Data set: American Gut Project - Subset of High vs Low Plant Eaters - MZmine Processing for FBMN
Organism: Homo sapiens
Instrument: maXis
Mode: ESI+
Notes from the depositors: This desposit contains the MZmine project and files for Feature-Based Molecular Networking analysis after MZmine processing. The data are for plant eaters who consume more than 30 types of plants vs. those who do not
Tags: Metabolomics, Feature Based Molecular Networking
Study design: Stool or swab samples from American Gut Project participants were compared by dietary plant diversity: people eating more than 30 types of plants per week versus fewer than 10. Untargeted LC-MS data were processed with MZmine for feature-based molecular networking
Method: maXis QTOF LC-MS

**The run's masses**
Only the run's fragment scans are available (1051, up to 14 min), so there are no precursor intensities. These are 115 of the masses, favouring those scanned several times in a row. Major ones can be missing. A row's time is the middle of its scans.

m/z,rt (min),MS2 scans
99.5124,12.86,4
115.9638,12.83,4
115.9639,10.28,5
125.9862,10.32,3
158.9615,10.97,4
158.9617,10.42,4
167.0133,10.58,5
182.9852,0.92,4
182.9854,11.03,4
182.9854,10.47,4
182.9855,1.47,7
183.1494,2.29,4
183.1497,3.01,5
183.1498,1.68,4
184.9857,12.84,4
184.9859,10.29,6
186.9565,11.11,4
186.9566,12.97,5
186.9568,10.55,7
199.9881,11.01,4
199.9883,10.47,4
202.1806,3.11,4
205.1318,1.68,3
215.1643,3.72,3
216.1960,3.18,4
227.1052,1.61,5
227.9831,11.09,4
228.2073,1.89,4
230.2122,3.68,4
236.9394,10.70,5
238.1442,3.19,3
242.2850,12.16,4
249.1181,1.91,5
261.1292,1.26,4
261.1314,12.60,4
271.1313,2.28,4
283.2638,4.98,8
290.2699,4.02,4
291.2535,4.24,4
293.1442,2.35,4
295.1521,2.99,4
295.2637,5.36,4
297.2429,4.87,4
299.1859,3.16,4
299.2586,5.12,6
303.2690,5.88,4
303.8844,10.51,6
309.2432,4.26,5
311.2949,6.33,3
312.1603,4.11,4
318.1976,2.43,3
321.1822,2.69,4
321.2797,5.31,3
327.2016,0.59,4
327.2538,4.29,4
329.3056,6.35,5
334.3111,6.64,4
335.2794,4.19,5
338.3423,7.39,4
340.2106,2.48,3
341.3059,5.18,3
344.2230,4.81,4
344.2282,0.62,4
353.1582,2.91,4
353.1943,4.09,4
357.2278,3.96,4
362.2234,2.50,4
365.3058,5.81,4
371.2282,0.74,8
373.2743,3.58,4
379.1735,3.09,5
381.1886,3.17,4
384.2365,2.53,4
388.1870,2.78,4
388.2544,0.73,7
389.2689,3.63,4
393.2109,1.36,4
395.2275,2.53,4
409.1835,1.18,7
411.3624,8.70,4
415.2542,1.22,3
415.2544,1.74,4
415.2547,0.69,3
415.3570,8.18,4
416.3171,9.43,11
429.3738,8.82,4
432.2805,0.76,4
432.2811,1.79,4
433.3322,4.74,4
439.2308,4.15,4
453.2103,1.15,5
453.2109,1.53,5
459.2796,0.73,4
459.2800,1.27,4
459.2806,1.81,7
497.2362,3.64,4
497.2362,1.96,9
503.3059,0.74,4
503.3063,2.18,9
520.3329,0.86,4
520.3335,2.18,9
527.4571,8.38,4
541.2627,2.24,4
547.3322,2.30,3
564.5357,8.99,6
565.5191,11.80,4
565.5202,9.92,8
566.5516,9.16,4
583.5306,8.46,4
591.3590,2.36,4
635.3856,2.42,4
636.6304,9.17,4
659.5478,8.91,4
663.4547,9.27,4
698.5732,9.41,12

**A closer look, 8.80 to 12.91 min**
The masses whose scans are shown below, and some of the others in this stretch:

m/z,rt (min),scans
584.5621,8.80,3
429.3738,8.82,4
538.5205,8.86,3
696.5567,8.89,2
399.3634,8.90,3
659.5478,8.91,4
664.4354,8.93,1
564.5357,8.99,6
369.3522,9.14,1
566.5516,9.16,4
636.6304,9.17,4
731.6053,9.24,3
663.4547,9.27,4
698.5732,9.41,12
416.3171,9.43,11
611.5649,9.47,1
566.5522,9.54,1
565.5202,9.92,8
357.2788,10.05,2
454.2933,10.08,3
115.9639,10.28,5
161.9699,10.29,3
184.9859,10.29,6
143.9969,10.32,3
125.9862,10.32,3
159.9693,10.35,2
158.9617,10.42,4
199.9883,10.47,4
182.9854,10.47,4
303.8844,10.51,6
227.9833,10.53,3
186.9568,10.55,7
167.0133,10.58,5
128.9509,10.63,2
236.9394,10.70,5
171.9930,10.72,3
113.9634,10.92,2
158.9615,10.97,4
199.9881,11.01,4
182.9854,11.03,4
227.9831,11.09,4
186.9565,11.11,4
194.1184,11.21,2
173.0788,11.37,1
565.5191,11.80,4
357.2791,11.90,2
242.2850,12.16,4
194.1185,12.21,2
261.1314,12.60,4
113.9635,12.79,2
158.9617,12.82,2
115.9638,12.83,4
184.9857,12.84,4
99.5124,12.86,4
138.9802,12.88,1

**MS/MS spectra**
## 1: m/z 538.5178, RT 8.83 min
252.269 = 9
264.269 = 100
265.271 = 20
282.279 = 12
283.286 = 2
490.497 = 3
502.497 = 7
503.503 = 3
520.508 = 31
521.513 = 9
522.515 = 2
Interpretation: Fragments are those of a ceramide. Mass fits Cer 18:1;O2/16:0, C34H67NO3, as [M+H]+.
Peak assignments:
  520.508 C34H66NO2+ loss of H2O
  502.497 C34H64NO+ loss of 2 H2O
  282.279 C18H36NO+
  264.269 C18H34N+
  252.269 C17H34N+

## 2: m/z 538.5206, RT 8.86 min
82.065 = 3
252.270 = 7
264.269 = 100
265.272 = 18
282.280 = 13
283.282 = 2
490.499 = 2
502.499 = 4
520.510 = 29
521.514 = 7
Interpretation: Level 3: Cer 18:1;O2/16:0 | C34H67NO3 | [M+H]+.
Peak assignments:
  520.510 C34H66NO2+ loss of H2O
  502.499 C34H64NO+ loss of 2 H2O
  282.280 C18H36NO+
  264.269 C18H34N+
  252.270 C17H34N+

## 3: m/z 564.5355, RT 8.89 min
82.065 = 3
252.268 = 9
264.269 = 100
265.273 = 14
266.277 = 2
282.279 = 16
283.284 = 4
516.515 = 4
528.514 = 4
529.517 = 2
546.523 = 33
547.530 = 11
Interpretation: Level 3: Cer 18:1;O2/18:1 | C36H69NO3 | [M+H]+. Double-bond positions are not determined.
Peak assignments:
  546.523 C36H68NO2+ loss of H2O
  528.514 C36H66NO+ loss of 2 H2O
  282.279 C18H36NO+
  264.269 C18H34N+
  252.268 C17H34N+

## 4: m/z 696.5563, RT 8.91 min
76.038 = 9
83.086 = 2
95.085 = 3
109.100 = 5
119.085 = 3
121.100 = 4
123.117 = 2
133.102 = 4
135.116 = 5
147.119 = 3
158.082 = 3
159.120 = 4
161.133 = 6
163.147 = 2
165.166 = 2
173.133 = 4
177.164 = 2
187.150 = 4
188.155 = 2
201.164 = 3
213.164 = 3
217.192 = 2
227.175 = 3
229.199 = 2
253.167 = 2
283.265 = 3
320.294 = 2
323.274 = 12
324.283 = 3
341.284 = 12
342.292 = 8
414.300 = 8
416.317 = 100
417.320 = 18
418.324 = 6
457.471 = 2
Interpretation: [M+H]+ of C44H73NO5; a weak lead is CCCCCC=CCC=CCCCCCCCC(=O)OC1CCC2(C)C(CCC3C2CCC2(C)C(C(C)CCC(=O)NCC(=O)O)CCC32)C1 or something close to it. Class: Steroids and steroid derivatives.
Peak assignments:
  416.317 C26H42NO3+
  414.300 C26H40NO3+
  341.284 C24H37O+
  323.274 C24H35+
  173.133 C13H17+
  161.133 C12H17+
  135.116 C10H15+
  109.100 C8H13+
  76.038 C2H6NO2+

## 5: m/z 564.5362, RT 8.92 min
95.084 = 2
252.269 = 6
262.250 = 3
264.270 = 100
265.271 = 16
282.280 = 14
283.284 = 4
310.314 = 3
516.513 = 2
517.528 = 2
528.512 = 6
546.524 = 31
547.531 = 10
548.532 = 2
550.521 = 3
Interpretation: [M+H]+ of Cer 18:1;O2/18:1, C36H69NO3 (rule-based lipid annotation). Double-bond positions are not determined.
Peak assignments:
  546.524 C36H68NO2+ loss of H2O
  528.512 C36H66NO+ loss of 2 H2O
  282.280 C18H36NO+
  264.270 C18H34N+
  252.269 C17H34N+

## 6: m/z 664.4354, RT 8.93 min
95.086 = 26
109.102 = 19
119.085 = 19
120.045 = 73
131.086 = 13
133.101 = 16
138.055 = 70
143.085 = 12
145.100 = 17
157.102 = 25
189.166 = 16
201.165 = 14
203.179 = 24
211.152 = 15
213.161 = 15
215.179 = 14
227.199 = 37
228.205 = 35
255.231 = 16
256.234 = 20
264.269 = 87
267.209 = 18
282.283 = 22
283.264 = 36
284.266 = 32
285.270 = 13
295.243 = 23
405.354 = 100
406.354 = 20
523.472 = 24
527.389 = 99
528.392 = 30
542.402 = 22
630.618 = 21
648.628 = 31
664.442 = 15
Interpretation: [M+H]+ of C44H57NO4; a weak lead is Zucchini factor B, CC1(COC(=O)c2ccccc2)CCC2(C)CCC3(C)C4=CCC5C(C)(CCC(OC(=O)c6ccc(N)cc6)C5(C)C)C4=CCC3(C)C2C1 or something close to it.
Ranked candidates:
  Zucchini factor B, CC1(COC(=O)c2ccccc2)CCC2(C)CCC3(C)C4=CCC5C(C)(CCC(OC(=O)c6ccc(N)cc6)C5(C)C)C4=CCC3(C)C2C1 as [M+H]+, p=39%
  7-Epizucchini factor A, CC1(COC(=O)c2ccccc2)CCC2(C)CCC3(C)C4=C(CCC3(C)C2C1)C1(C)CCC(OC(=O)c2ccc(N)cc2)C(C)(C)C1CC4O as [M+H-H2O]+, p=4%
  none of these, p=57%
Peak assignments:
  664.442 C44H58NO4+ (precursor)
  542.402 C37H52NO2+ loss of C7H6O2
  527.389 C37H51O2+ loss of C7H7NO2
  405.354 C30H45+
  295.243 C22H31+
  283.264 C18H35O2+
  267.209 C20H27+
  264.269 C18H34N+
  255.231 C16H31O2+
  227.199 C14H27O2+
  215.179 C16H23+
  203.179 C15H23+
  157.102 C12H13+
  145.100 C11H13+
  143.085 C11H11+
  138.055 C7H8NO2+
  133.101 C10H13+
  131.086 C10H11+
  120.045 C7H6NO+
  119.085 C9H11+
  109.102 C8H13+
  95.086 C7H11+

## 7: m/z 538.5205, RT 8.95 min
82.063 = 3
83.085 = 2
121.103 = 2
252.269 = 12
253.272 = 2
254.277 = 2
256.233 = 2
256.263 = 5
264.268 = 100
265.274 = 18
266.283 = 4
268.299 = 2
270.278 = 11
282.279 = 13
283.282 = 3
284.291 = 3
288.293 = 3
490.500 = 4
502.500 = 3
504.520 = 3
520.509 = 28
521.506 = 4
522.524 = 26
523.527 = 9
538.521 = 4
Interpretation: Level 3: Cer 18:1;O2/16:0 | C34H67NO3 | [M+H]+.
Peak assignments:
  538.521 C34H68NO3+ (precursor)
  520.509 C34H66NO2+ loss of H2O
  490.500 C33H64NO+ loss of CH4O2
  282.279 C18H36NO+
  270.278 C17H36NO+
  266.283 C18H36N+
  264.268 C18H34N+
  256.263 C16H34NO+
  252.269 C17H34N+

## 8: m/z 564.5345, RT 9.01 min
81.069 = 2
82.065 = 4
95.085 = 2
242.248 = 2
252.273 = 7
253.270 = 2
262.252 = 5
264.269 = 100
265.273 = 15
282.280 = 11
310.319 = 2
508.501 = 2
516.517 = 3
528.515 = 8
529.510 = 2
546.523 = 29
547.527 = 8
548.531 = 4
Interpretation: [M+H]+ of Cer 18:1;O2/18:1, C36H69NO3 (rule-based lipid annotation). Double-bond positions are not determined.
Peak assignments:
  546.523 C36H68NO2+ loss of H2O
  528.515 C36H66NO+ loss of 2 H2O
  282.280 C18H36NO+
  264.269 C18H34N+
  262.252 C18H32N+

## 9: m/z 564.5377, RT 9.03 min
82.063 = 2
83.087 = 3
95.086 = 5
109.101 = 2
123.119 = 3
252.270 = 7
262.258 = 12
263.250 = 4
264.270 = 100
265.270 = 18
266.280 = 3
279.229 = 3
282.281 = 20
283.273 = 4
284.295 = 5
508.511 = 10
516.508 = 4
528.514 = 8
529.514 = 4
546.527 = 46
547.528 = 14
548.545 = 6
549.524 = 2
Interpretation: [M+H]+ of Cer 18:1;O2/18:1, C36H69NO3 (rule-based lipid annotation). Double-bond positions are not determined.
Peak assignments:
  546.527 C36H68NO2+ loss of H2O
  528.514 C36H66NO+ loss of 2 H2O
  508.511 C33H66NO2+ loss of C3H4O
  284.295 C18H38NO+
  252.270 C17H34N+
  95.086 C7H11+

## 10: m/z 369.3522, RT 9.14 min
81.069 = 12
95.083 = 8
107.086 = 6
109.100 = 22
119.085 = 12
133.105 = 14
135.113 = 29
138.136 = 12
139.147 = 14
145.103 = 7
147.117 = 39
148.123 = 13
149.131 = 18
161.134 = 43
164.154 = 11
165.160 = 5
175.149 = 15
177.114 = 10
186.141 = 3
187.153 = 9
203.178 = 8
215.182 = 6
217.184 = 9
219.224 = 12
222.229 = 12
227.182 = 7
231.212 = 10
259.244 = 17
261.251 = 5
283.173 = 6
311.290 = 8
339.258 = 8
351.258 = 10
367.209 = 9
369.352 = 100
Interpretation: Best ion formula, uncertain: C27H45+. A better scan would help confirm this.

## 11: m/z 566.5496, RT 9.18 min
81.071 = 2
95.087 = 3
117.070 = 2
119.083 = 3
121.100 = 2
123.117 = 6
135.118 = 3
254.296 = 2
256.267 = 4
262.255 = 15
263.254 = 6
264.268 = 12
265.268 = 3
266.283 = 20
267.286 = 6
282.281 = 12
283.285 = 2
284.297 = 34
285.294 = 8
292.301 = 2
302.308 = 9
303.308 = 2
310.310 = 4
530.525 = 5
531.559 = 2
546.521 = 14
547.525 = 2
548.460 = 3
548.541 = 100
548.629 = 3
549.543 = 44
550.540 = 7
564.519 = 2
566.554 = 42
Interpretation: Likely formula C36H71NO3 ([M+H]+, ion C36H72NO3+). A better scan would help confirm this.
Peak assignments:
  566.554 C36H72NO3+ (precursor)
  548.541 C36H70NO2+ loss of H2O
  282.281 C18H36NO+
  266.283 C18H36N+
  264.268 C18H34N+
  123.117 C9H15+

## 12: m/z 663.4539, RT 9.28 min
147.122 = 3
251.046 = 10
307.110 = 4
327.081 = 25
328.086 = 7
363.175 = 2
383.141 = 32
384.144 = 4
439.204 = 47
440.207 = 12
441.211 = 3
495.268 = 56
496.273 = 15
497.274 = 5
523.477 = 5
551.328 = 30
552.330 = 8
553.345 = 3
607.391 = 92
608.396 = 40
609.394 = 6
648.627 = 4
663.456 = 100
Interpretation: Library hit: Tris(2,4-di-tert-butylphenyl)phosphate; C42H63O4P; [M+H]+; CC(C)(C)c1ccc(OP(=O)(Oc2ccc(C(C)(C)C)cc2C(C)(C)C)Oc2ccc(C(C)(C)C)cc2C(C)(C)C)c(C(C)(C)C)c1. Stereochemistry is not determined.
Peak assignments:
  663.456 C42H64O4P+ (precursor)
  607.391 C38H56O4P+ loss of C4H8
  551.328 C34H48O4P+ loss of C8H16
  495.268 C30H40O4P+ loss of C12H24
  439.204 C26H32O4P+
  383.141 C22H24O4P+

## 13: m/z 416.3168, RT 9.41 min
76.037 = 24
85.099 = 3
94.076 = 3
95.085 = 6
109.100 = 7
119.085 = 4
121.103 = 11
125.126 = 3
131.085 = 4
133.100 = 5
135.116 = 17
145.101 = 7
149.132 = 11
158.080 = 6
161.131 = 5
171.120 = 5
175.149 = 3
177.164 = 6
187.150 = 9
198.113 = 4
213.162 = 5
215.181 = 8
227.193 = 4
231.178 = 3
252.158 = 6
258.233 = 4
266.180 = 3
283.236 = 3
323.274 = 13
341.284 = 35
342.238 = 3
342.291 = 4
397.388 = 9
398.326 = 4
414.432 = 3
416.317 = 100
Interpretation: [M+H-H2O]+ of C26H43NO4: Glycolithocholic acid, CC(CCC(=O)NCC(=O)O)C1CCC2C3CCC4CC(O)CCC4(C)C3CCC12C, or an isomer much like it.
Ranked candidates for C26H43NO4 [M+H-H2O]+:
  Glycolithocholic acid, CC(CCC(=O)NCC(=O)O)C1CCC2C3CCC4CC(O)CCC4(C)C3CCC12C, p=48%
  none of these, p=52%
Peak assignments:
  416.317 C26H42NO3+ (precursor)
  342.291 C24H38O+•
  341.284 C24H37O+ loss of C2H5NO2
  323.274 C24H35+ loss of C2H7NO3
  258.233 C19H30+•
  252.158 C14H22NO3+ loss of C12H20
  198.113 C10H16NO3+
  177.164 C13H21+
  175.149 C13H19+
  149.132 C11H17+
  145.101 C11H13+
  135.116 C10H15+
  131.085 C10H11+
  119.085 C9H11+
  109.100 C8H13+
  95.085 C7H11+

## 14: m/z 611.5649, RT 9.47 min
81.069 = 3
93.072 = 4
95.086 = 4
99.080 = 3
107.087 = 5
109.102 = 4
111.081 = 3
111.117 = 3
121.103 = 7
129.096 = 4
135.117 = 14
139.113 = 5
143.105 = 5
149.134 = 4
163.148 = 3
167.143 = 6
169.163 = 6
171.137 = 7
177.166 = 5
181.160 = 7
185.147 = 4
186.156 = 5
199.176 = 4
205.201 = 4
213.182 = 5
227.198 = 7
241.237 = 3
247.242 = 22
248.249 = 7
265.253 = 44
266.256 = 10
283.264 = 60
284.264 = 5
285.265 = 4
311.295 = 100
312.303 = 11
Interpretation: Best ion formula, uncertain: C38H75O5+.
Peak assignments:
  311.295 C20H39O2+
  283.264 C18H35O2+
  265.253 C18H33O+
  247.242 C18H31+
  171.137 C10H19O2+
  167.143 C11H19O+
  135.117 C10H15+
  107.087 C8H11+
  95.086 C7H11+

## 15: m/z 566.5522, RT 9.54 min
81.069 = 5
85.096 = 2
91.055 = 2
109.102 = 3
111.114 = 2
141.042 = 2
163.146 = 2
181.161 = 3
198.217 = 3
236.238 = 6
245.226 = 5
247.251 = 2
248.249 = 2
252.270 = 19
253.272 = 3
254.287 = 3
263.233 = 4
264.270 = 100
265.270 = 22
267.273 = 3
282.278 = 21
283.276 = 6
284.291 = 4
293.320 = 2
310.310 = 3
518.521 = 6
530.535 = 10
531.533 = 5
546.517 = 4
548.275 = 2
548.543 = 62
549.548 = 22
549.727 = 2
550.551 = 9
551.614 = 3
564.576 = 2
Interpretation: [M+H]+ of Cer 18:1;O2/18:0, C36H71NO3 (rule-based lipid annotation).
Peak assignments:
  548.543 C36H70NO2+ loss of H2O
  282.278 C18H36NO+
  264.270 C18H34N+
  252.270 C17H34N+
  245.226 C18H29+
  236.238 C16H30N+
  81.069 C6H9+

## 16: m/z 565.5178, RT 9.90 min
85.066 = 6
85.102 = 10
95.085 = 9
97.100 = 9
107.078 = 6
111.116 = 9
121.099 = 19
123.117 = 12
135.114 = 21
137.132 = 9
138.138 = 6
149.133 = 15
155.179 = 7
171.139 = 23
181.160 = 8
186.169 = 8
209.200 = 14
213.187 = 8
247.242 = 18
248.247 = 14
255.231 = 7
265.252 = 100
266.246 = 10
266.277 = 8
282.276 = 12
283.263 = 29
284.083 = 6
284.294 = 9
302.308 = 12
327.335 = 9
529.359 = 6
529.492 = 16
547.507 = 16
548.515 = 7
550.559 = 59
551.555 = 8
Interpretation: The ion is C36H69O4+.

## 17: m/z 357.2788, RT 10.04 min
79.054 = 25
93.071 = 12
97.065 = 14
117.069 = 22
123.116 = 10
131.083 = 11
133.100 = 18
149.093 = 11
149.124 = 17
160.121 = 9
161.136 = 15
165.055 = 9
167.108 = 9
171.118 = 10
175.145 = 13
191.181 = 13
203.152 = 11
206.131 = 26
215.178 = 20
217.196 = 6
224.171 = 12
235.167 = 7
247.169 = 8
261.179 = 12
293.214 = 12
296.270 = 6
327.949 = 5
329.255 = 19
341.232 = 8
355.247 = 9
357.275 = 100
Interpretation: Small ions: 167.108 C10H15O2+, 93.071 C7H9+, 79.054 C6H7+. Formula candidates: C24H37O2+, score 0.45.

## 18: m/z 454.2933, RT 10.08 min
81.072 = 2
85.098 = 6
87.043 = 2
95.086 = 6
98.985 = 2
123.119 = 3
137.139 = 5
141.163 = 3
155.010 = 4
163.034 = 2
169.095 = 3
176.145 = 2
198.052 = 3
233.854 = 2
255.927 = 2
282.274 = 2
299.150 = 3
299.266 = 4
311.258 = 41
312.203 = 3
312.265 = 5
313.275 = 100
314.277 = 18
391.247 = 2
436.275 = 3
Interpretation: Fragments are those of a lysophosphatidylethanolamine. Mass fits LPE 16:0, C21H44NO7P, as [M+H]+. Branching and the place of the chain on the backbone are not determined.
Peak assignments:
  313.275 C19H37O3+ loss of C2H8NO4P
  311.258 C19H35O3+
  155.010 C3H8O5P+
  95.086 C7H11+

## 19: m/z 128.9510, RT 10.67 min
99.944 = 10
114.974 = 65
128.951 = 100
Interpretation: Best ion formula, uncertain: C2H3Cl2O2+. A better scan would help confirm this.

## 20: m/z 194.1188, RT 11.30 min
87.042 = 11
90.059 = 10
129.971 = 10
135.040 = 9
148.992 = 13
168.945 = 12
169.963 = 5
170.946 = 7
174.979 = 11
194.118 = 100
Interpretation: Best ion formula, uncertain: C11H16NO2+. A better scan would help confirm this.

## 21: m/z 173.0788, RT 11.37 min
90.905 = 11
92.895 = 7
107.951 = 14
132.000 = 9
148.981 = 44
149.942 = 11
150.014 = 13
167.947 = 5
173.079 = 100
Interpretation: Reads as inorganic or metal-containing ion. A better scan would help confirm this.

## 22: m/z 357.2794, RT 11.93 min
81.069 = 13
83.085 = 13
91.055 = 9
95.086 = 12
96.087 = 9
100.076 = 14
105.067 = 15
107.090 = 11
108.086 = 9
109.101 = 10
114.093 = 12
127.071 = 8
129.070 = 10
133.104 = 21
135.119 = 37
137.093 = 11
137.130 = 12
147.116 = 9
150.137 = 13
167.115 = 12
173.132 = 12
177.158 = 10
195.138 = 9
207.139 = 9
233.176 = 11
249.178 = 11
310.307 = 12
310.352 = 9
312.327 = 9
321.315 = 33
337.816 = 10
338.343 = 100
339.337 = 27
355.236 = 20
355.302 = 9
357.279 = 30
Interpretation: The ion is C24H37O2+. A better scan would help confirm this. Some main peaks are unassigned, so the spectrum may be mixed.

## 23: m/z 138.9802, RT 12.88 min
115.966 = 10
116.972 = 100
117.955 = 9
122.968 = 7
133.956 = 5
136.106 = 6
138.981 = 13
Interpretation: Reads as inorganic or metal-containing ion.

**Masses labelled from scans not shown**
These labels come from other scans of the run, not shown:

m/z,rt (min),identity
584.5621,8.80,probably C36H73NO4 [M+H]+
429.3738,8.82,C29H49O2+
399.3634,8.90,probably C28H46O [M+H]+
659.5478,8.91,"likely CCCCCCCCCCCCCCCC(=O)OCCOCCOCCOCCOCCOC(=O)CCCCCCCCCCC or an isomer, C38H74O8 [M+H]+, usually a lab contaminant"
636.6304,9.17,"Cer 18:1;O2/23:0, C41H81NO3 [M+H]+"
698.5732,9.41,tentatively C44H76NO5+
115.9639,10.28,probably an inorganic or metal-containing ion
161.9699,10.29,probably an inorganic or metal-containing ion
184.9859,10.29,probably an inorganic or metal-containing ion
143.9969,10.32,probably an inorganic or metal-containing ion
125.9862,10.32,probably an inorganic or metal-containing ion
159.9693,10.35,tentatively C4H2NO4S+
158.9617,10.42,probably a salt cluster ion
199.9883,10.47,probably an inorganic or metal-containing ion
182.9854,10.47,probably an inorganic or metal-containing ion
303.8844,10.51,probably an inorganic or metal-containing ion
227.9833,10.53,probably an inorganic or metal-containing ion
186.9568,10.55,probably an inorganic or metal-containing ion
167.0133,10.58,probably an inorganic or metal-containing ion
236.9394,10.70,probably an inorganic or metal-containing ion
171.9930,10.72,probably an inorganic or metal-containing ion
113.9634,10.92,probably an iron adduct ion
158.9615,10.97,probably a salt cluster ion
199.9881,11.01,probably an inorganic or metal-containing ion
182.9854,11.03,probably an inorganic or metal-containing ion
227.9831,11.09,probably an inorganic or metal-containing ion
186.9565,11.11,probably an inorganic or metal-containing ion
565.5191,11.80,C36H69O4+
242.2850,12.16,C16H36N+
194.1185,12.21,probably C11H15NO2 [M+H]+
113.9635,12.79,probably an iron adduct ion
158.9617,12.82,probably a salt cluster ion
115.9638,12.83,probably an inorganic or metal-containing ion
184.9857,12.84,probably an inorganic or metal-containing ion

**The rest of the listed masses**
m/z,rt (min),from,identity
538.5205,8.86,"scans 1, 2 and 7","Cer 18:1;O2/16:0, C34H67NO3 [M+H]+"
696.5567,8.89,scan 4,"tentatively CCCCCC=CCC=CCCCCCCCC(=O)OC1CCC2(C)C(CCC3C2CCC2(C)C(C(C)CCC(=O)NCC(=O)O)CCC32)C1 or an isomer, C44H73NO5 [M+H]+"
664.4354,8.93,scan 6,"tentatively Zucchini factor B or an isomer, C44H57NO4 [M+H]+"
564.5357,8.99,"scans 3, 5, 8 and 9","Cer 18:1;O2/18:1, C36H69NO3 [M+H]+"
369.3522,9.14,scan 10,tentatively C27H45+
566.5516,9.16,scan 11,probably C36H71NO3 [M+H]+
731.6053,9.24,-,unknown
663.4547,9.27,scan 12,"putatively Tris(2,4-di-tert-butylphenyl)phosphate, C42H63O4P [M+H]+, usually a lab contaminant"
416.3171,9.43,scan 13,"Glycolithocholic acid or an isomer, C26H43NO4 [M+H-H2O]+"
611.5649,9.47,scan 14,tentatively C38H75O5+
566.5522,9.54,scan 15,"Cer 18:1;O2/18:0, C36H71NO3 [M+H]+"
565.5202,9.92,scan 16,probably C36H69O4+
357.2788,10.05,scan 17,unknown
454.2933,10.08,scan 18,"LPE 16:0, C21H44NO7P [M+H]+"
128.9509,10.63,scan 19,tentatively C2H3Cl2O2+
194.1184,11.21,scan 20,tentatively C11H16NO2+
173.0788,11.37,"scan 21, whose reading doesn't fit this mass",unknown
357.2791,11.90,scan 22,probably C24H37O2+ (the spectrum may be mixed)
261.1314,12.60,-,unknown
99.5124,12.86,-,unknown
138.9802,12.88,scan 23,probably an inorganic or metal-containing ion